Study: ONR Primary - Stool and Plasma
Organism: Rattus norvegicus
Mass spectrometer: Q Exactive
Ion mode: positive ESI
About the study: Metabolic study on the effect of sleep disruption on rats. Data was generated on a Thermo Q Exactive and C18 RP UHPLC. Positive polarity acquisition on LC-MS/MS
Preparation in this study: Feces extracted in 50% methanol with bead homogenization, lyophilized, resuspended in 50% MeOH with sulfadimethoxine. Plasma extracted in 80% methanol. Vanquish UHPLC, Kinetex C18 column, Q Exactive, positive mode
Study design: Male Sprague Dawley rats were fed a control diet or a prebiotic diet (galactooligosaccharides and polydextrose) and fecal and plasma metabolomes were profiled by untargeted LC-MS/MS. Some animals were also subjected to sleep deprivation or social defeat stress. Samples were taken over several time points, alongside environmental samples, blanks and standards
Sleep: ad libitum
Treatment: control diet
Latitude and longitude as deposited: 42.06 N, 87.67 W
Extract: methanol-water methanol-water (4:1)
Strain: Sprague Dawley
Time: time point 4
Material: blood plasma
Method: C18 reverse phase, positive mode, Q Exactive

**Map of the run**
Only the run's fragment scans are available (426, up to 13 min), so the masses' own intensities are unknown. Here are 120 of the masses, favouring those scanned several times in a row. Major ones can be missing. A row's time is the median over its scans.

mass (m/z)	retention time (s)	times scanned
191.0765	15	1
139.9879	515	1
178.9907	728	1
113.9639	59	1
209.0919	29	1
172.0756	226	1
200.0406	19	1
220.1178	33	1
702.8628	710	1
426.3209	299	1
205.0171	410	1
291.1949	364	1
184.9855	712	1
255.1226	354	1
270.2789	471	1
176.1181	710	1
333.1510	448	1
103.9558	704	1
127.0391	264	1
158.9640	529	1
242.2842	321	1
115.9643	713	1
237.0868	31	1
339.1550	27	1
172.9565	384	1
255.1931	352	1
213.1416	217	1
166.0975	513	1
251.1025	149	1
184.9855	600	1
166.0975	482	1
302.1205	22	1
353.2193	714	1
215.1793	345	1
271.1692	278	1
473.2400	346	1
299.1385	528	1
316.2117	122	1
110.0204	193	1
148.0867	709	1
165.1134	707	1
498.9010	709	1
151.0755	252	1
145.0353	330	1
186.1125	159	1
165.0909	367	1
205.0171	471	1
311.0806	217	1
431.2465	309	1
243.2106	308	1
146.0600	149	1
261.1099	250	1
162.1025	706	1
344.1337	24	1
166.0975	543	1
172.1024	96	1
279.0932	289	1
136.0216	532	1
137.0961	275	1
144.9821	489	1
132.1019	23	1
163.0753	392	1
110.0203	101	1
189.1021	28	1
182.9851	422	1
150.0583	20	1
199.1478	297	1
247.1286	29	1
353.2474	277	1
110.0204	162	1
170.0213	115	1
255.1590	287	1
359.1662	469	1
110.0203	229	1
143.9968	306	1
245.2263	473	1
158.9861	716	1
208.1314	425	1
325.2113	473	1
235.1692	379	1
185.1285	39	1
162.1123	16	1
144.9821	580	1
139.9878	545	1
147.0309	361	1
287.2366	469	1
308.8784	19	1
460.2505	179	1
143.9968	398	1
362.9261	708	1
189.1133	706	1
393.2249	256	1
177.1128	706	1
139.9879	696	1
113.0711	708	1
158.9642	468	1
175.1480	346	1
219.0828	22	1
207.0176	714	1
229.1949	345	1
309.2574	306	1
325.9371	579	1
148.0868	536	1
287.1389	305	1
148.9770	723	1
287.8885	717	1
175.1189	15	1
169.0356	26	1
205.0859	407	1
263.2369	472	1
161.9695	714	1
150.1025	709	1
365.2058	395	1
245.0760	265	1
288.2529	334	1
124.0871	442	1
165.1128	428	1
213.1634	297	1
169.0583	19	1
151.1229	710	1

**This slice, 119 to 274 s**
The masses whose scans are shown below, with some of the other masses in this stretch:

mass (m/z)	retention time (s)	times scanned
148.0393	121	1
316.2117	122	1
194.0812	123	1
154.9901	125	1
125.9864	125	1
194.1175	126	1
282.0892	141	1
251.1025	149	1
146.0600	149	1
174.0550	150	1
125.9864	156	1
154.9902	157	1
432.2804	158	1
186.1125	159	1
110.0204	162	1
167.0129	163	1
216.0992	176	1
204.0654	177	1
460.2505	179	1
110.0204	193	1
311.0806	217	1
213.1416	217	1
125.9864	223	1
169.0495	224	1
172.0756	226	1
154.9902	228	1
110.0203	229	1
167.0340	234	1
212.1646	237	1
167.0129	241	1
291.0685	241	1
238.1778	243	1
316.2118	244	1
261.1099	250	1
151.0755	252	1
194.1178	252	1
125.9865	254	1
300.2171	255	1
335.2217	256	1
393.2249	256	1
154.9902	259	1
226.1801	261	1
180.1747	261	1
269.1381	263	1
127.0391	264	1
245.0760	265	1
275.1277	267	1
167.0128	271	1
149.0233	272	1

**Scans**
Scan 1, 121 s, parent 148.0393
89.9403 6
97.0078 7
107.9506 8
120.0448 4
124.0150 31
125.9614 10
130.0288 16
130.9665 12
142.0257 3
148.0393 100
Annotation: Ion formula C8H6NO2+; adduct and structure open.

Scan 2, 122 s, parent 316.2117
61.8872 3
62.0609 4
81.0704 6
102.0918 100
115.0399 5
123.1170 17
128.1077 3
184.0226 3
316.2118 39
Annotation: C16H30NO5+; most likely C16H29NO5 as [M+H]+. No structure assigned.
Peaks:
  81.0704: C6H9+
  102.0918: C5H12NO+
  115.0399: C5H7O3+
  123.1170: C9H15+
  316.2118: C16H30NO5+ precursor
Ranked candidates for C16H29NO5 [M+H]+:
  COC(=O)CCC(=O)OCCN1C(C)(C)CC(O)CC1(C)C (0.11)
  CC1(C)CC(OC(=O)CCCC(=O)O)CC(C)(C)N1CCO (in silico) (0.03)
  COC(=O)CCC(=O)OC1CC(C)(C)N(CCO)C(C)(C)C1 (in silico) (0.03)
  something else (0.83)

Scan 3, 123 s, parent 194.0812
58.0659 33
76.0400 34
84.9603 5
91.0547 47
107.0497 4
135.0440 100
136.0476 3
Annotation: Likely Phenylacetylglycine, O=C(O)CNC(=O)Cc1ccccc1 (C10H11NO3, [M+H]+).
Peaks:
  58.0659: C3H8N+
  76.0400: C2H6NO2+
  91.0547: C7H7+ benzyl/tropylium
  107.0497: C7H7O+ loss of C3H5NO2
  135.0440: C8H7O2+ loss of C2H5NO
Ranked candidates for C10H11NO3 [M+H]+:
  Phenylacetylglycine, O=C(O)CNC(=O)Cc1ccccc1 (0.89)
  something else (0.11)

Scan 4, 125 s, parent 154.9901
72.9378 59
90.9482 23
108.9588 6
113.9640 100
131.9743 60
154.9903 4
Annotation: Likely inorganic or metal-containing ion.

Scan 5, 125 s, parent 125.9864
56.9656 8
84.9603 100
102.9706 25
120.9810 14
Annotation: Likely calcium adduct ion: CaC3H4NO2+.

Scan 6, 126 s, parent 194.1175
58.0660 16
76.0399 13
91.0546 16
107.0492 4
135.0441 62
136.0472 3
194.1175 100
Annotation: [M]+ of C11H16NO2; best candidate, uncertain: (4-carboxyphenyl)methyl-trimethylazanium, C[N+](C)(C)Cc1ccc(C(=O)O)cc1.
Peaks:
  58.0660: C3H8N+
  76.0399: C2H6NO2+
  91.0546: C7H7+
  107.0492: C7H7O+ loss of C4H9NO
  135.0441: C8H7O2+ loss of C3H9N
  194.1175: C11H16NO2+ precursor
Ranked candidates for C11H16NO2 [M]+:
  (4-carboxyphenyl)methyl-trimethylazanium, C[N+](C)(C)Cc1ccc(C(=O)O)cc1 (0.55)
  (3-carboxyphenyl)methyl-trimethylazanium, C[N+](C)(C)Cc1cccc(C(=O)O)c1 (0.06)
  something else (0.39)

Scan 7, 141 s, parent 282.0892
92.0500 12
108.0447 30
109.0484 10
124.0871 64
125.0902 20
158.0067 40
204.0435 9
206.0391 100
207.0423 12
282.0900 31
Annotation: Low-mass fragments fit 124.0871 C6H10N3+, 108.0447 C6H6NO+, 92.0500 C6H6N+.

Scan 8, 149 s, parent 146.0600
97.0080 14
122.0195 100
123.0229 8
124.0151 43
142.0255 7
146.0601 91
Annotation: Ion formula C9H8NO+; adduct and structure open. Much of the strong signal is not assigned to this ion.

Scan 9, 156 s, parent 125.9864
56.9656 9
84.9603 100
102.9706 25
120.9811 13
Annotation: Likely calcium adduct ion: CaC3H4NO2+.

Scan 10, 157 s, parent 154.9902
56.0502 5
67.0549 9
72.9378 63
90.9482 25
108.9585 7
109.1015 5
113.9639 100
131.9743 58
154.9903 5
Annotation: Likely inorganic or metal-containing ion.

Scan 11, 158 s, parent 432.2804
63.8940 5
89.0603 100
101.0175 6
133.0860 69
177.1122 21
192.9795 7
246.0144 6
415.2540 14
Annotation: Likely Nonaethylene glycol, OCCOCCOCCOCCOCCOCCOCCOCCOCCO (C18H38O10, [M+NH4]+).
Peaks:
  89.0603: C4H9O2+ from *CCOCCO
  133.0860: C6H13O3+ from *CCOCCOCCO
  177.1122: C8H17O4+ from *CCOCCOCCOCCO
  415.2540: C18H39O10+ loss of NH3
Ranked candidates for C18H38O10 [M+NH4]+:
  Nonaethylene glycol, OCCOCCOCCOCCOCCOCCOCCOCCOCCO (0.87)
  something else (0.13)

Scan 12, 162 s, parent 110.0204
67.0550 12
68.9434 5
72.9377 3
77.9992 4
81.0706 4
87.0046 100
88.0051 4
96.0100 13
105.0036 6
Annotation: Likely inorganic or metal-containing ion. This scan alone may not settle the call.

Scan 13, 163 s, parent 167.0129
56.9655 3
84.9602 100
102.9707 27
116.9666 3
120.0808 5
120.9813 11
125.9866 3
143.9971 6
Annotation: Likely inorganic or metal-containing ion.

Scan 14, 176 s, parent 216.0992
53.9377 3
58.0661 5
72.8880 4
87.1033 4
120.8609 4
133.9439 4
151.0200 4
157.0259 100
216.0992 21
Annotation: C11H15NNaO2+; most likely C11H15NO2 as [M+Na]+. No structure assigned. This scan alone may not settle the call.
Peaks:
  58.0661: C3H8N+
  157.0259: C8H6NaO2+ loss of C3H9N
  216.0992: C11H15NNaO2+ precursor

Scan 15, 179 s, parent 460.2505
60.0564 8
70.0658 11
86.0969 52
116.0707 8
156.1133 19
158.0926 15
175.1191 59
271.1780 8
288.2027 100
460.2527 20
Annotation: C18H34N7O7+; most likely C18H33N7O7 as [M+H]+. No structure assigned. Class: Polypeptides.
Peaks:
  70.0658: C4H8N+
  86.0969: C5H12N+
  116.0707: C5H10NO2+
  156.1133: C7H14N3O+
  158.0926: C6H12N3O2+
  175.1191: C6H15N4O2+
  288.2027: C12H26N5O3+
  460.2527: C18H34N7O7+ precursor

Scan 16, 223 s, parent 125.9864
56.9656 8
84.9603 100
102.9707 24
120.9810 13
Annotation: Likely calcium adduct ion: CaC3H4NO2+.

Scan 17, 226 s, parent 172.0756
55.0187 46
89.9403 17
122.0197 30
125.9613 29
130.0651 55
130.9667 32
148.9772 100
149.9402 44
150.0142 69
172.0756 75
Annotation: Best ion formula, uncertain: C11H10NO+. Much of the strong signal is not assigned to this ion.

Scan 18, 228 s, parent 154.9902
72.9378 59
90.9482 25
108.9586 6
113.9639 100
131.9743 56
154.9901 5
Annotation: Likely inorganic or metal-containing ion.

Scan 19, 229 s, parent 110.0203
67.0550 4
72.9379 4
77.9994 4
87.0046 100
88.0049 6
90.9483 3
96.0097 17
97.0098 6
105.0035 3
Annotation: Likely inorganic or metal-containing ion. This scan alone may not settle the call.

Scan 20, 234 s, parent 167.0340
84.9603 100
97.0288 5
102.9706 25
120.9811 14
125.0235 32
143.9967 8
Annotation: Likely inorganic or metal-containing ion.

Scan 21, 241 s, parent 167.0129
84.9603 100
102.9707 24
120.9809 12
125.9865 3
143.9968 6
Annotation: Likely inorganic or metal-containing ion.

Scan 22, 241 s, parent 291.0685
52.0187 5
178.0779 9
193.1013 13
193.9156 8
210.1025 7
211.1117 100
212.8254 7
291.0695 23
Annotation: Precursor loses SO3 to 211.1117. Formula candidates: C15H15O4S+ 0.84. Top candidate: [M+H]+ of C15H14O4S. If C15H15O4S+: fragments: 211.1117 C15H15O+, 193.1013 C15H13+.

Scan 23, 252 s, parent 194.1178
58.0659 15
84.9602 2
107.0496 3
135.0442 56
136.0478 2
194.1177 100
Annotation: [M]+ of C11H16NO2; best candidate, uncertain: (4-carboxyphenyl)methyl-trimethylazanium, C[N+](C)(C)Cc1ccc(C(=O)O)cc1.
Peaks:
  58.0659: C3H8N+
  107.0496: C7H7O+ loss of C4H9NO
  135.0442: C8H7O2+ loss of C3H9N
  194.1177: C11H16NO2+ precursor
Ranked candidates for C11H16NO2 [M]+:
  (4-carboxyphenyl)methyl-trimethylazanium, C[N+](C)(C)Cc1ccc(C(=O)O)cc1 (0.58)
  (3-carboxyphenyl)methyl-trimethylazanium, C[N+](C)(C)Cc1cccc(C(=O)O)c1 (0.06)
  something else (0.36)

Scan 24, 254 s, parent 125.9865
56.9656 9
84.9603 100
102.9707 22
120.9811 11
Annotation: Likely calcium adduct ion: CaC3H4NO2+.

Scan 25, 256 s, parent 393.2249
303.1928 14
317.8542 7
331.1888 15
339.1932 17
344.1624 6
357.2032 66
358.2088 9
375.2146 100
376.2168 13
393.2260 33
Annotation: [M+Na]+ of C20H34O6; best candidate, uncertain: TXB2, CCCCCC(O)C=CC1OC(O)CC(O)C1CC=CCCCC(=O)O.
Peaks:
  303.1928: C17H28NaO3+ loss of C3H6O3
  331.1888: C18H28NaO4+ loss of C2H6O2
  375.2146: C20H32NaO5+ loss of H2O
  393.2260: C20H34NaO6+ precursor
Ranked candidates for C20H34O6 [M+Na]+:
  TXB2, CCCCCC(O)C=CC1OC(O)CC(O)C1CC=CCCCC(=O)O (0.52)
  6-keto-PGF1a, CCCCCC(O)C=CC1C(O)CC(O)C1CC(=O)CCCCC(=O)O (0.08)
  something else (0.40)

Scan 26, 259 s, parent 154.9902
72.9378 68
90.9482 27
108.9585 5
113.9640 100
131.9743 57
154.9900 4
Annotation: Likely inorganic or metal-containing ion.

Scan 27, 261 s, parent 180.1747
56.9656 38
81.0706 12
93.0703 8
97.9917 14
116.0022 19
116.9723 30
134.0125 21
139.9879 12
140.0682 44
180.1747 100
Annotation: Ion formula C12H22N+; adduct and structure open. This scan alone may not settle the call. Much of the strong signal is not assigned to this ion.

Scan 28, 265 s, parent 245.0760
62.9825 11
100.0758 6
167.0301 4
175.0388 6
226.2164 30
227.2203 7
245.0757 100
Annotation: Precursor loses C6H6 to 167.0301. Low-mass fragments fit 100.0758 C5H10NO+.

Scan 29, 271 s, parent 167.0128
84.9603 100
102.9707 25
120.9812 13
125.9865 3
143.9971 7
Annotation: Likely inorganic or metal-containing ion.

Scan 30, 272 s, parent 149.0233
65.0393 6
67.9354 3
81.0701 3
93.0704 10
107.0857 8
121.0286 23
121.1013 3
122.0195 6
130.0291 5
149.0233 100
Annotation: Ion formula C8H5O3+; adduct and structure open.

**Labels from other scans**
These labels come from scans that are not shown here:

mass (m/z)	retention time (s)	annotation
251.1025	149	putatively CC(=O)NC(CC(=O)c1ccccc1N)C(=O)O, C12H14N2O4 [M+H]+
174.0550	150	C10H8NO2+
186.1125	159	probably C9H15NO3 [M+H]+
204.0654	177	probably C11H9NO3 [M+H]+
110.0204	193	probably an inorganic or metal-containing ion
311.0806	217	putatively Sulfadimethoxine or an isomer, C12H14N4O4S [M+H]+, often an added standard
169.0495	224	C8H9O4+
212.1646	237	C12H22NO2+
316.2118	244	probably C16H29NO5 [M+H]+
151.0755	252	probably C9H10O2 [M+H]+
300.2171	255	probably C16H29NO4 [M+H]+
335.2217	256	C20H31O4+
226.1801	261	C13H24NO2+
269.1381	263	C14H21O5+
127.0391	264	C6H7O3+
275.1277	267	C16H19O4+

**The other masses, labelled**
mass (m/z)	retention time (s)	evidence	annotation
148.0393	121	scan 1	probably C8H6NO2+
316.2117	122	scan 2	probably C16H29NO5 [M+H]+
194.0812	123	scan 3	likely Phenylacetylglycine, C10H11NO3 [M+H]+
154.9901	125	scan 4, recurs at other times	probably an inorganic or metal-containing ion (perhaps background, or a peak's tail)
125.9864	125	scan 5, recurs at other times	probably a calcium adduct ion (perhaps background, or a peak's tail)
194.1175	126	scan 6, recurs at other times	tentatively (4-carboxyphenyl)methyl-trimethylazanium, C11H16NO2 [M]+, usually a lab contaminant (perhaps background, or a peak's tail)
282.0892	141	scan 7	unlabelled
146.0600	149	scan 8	probably C9H8NO+ (the spectrum may be mixed)
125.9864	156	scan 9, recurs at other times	probably a calcium adduct ion (perhaps background, or a peak's tail)
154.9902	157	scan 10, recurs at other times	probably an inorganic or metal-containing ion (perhaps background, or a peak's tail)
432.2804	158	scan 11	likely Nonaethylene glycol, C18H38O10 [M+NH4]+, usually a lab contaminant
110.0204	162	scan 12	probably an inorganic or metal-containing ion
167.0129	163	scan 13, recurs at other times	probably an inorganic or metal-containing ion (perhaps background, or a peak's tail)
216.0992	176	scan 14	probably C11H15NO2 [M+Na]+
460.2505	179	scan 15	probably C18H33N7O7 [M+H]+
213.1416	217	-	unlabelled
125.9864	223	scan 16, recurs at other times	probably a calcium adduct ion (perhaps background, or a peak's tail)
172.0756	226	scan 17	tentatively C11H10NO+ (the spectrum may be mixed)
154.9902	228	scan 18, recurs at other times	probably an inorganic or metal-containing ion (perhaps background, or a peak's tail)
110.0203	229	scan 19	probably an inorganic or metal-containing ion
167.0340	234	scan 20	probably an inorganic or metal-containing ion
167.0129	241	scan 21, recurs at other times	probably an inorganic or metal-containing ion (perhaps background, or a peak's tail)
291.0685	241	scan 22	unlabelled
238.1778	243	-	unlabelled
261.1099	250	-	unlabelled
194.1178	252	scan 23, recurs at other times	tentatively (4-carboxyphenyl)methyl-trimethylazanium, C11H16NO2 [M]+, usually a lab contaminant (perhaps background, or a peak's tail)
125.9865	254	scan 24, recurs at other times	probably a calcium adduct ion (perhaps background, or a peak's tail)
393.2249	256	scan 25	tentatively TXB2, C20H34O6 [M+Na]+
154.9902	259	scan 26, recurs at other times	probably an inorganic or metal-containing ion (perhaps background, or a peak's tail)
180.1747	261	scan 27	probably C12H22N+ (the spectrum may be mixed)
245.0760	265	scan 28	unlabelled
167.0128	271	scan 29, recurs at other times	probably an inorganic or metal-containing ion (perhaps background, or a peak's tail)
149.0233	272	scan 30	probably C8H5O3+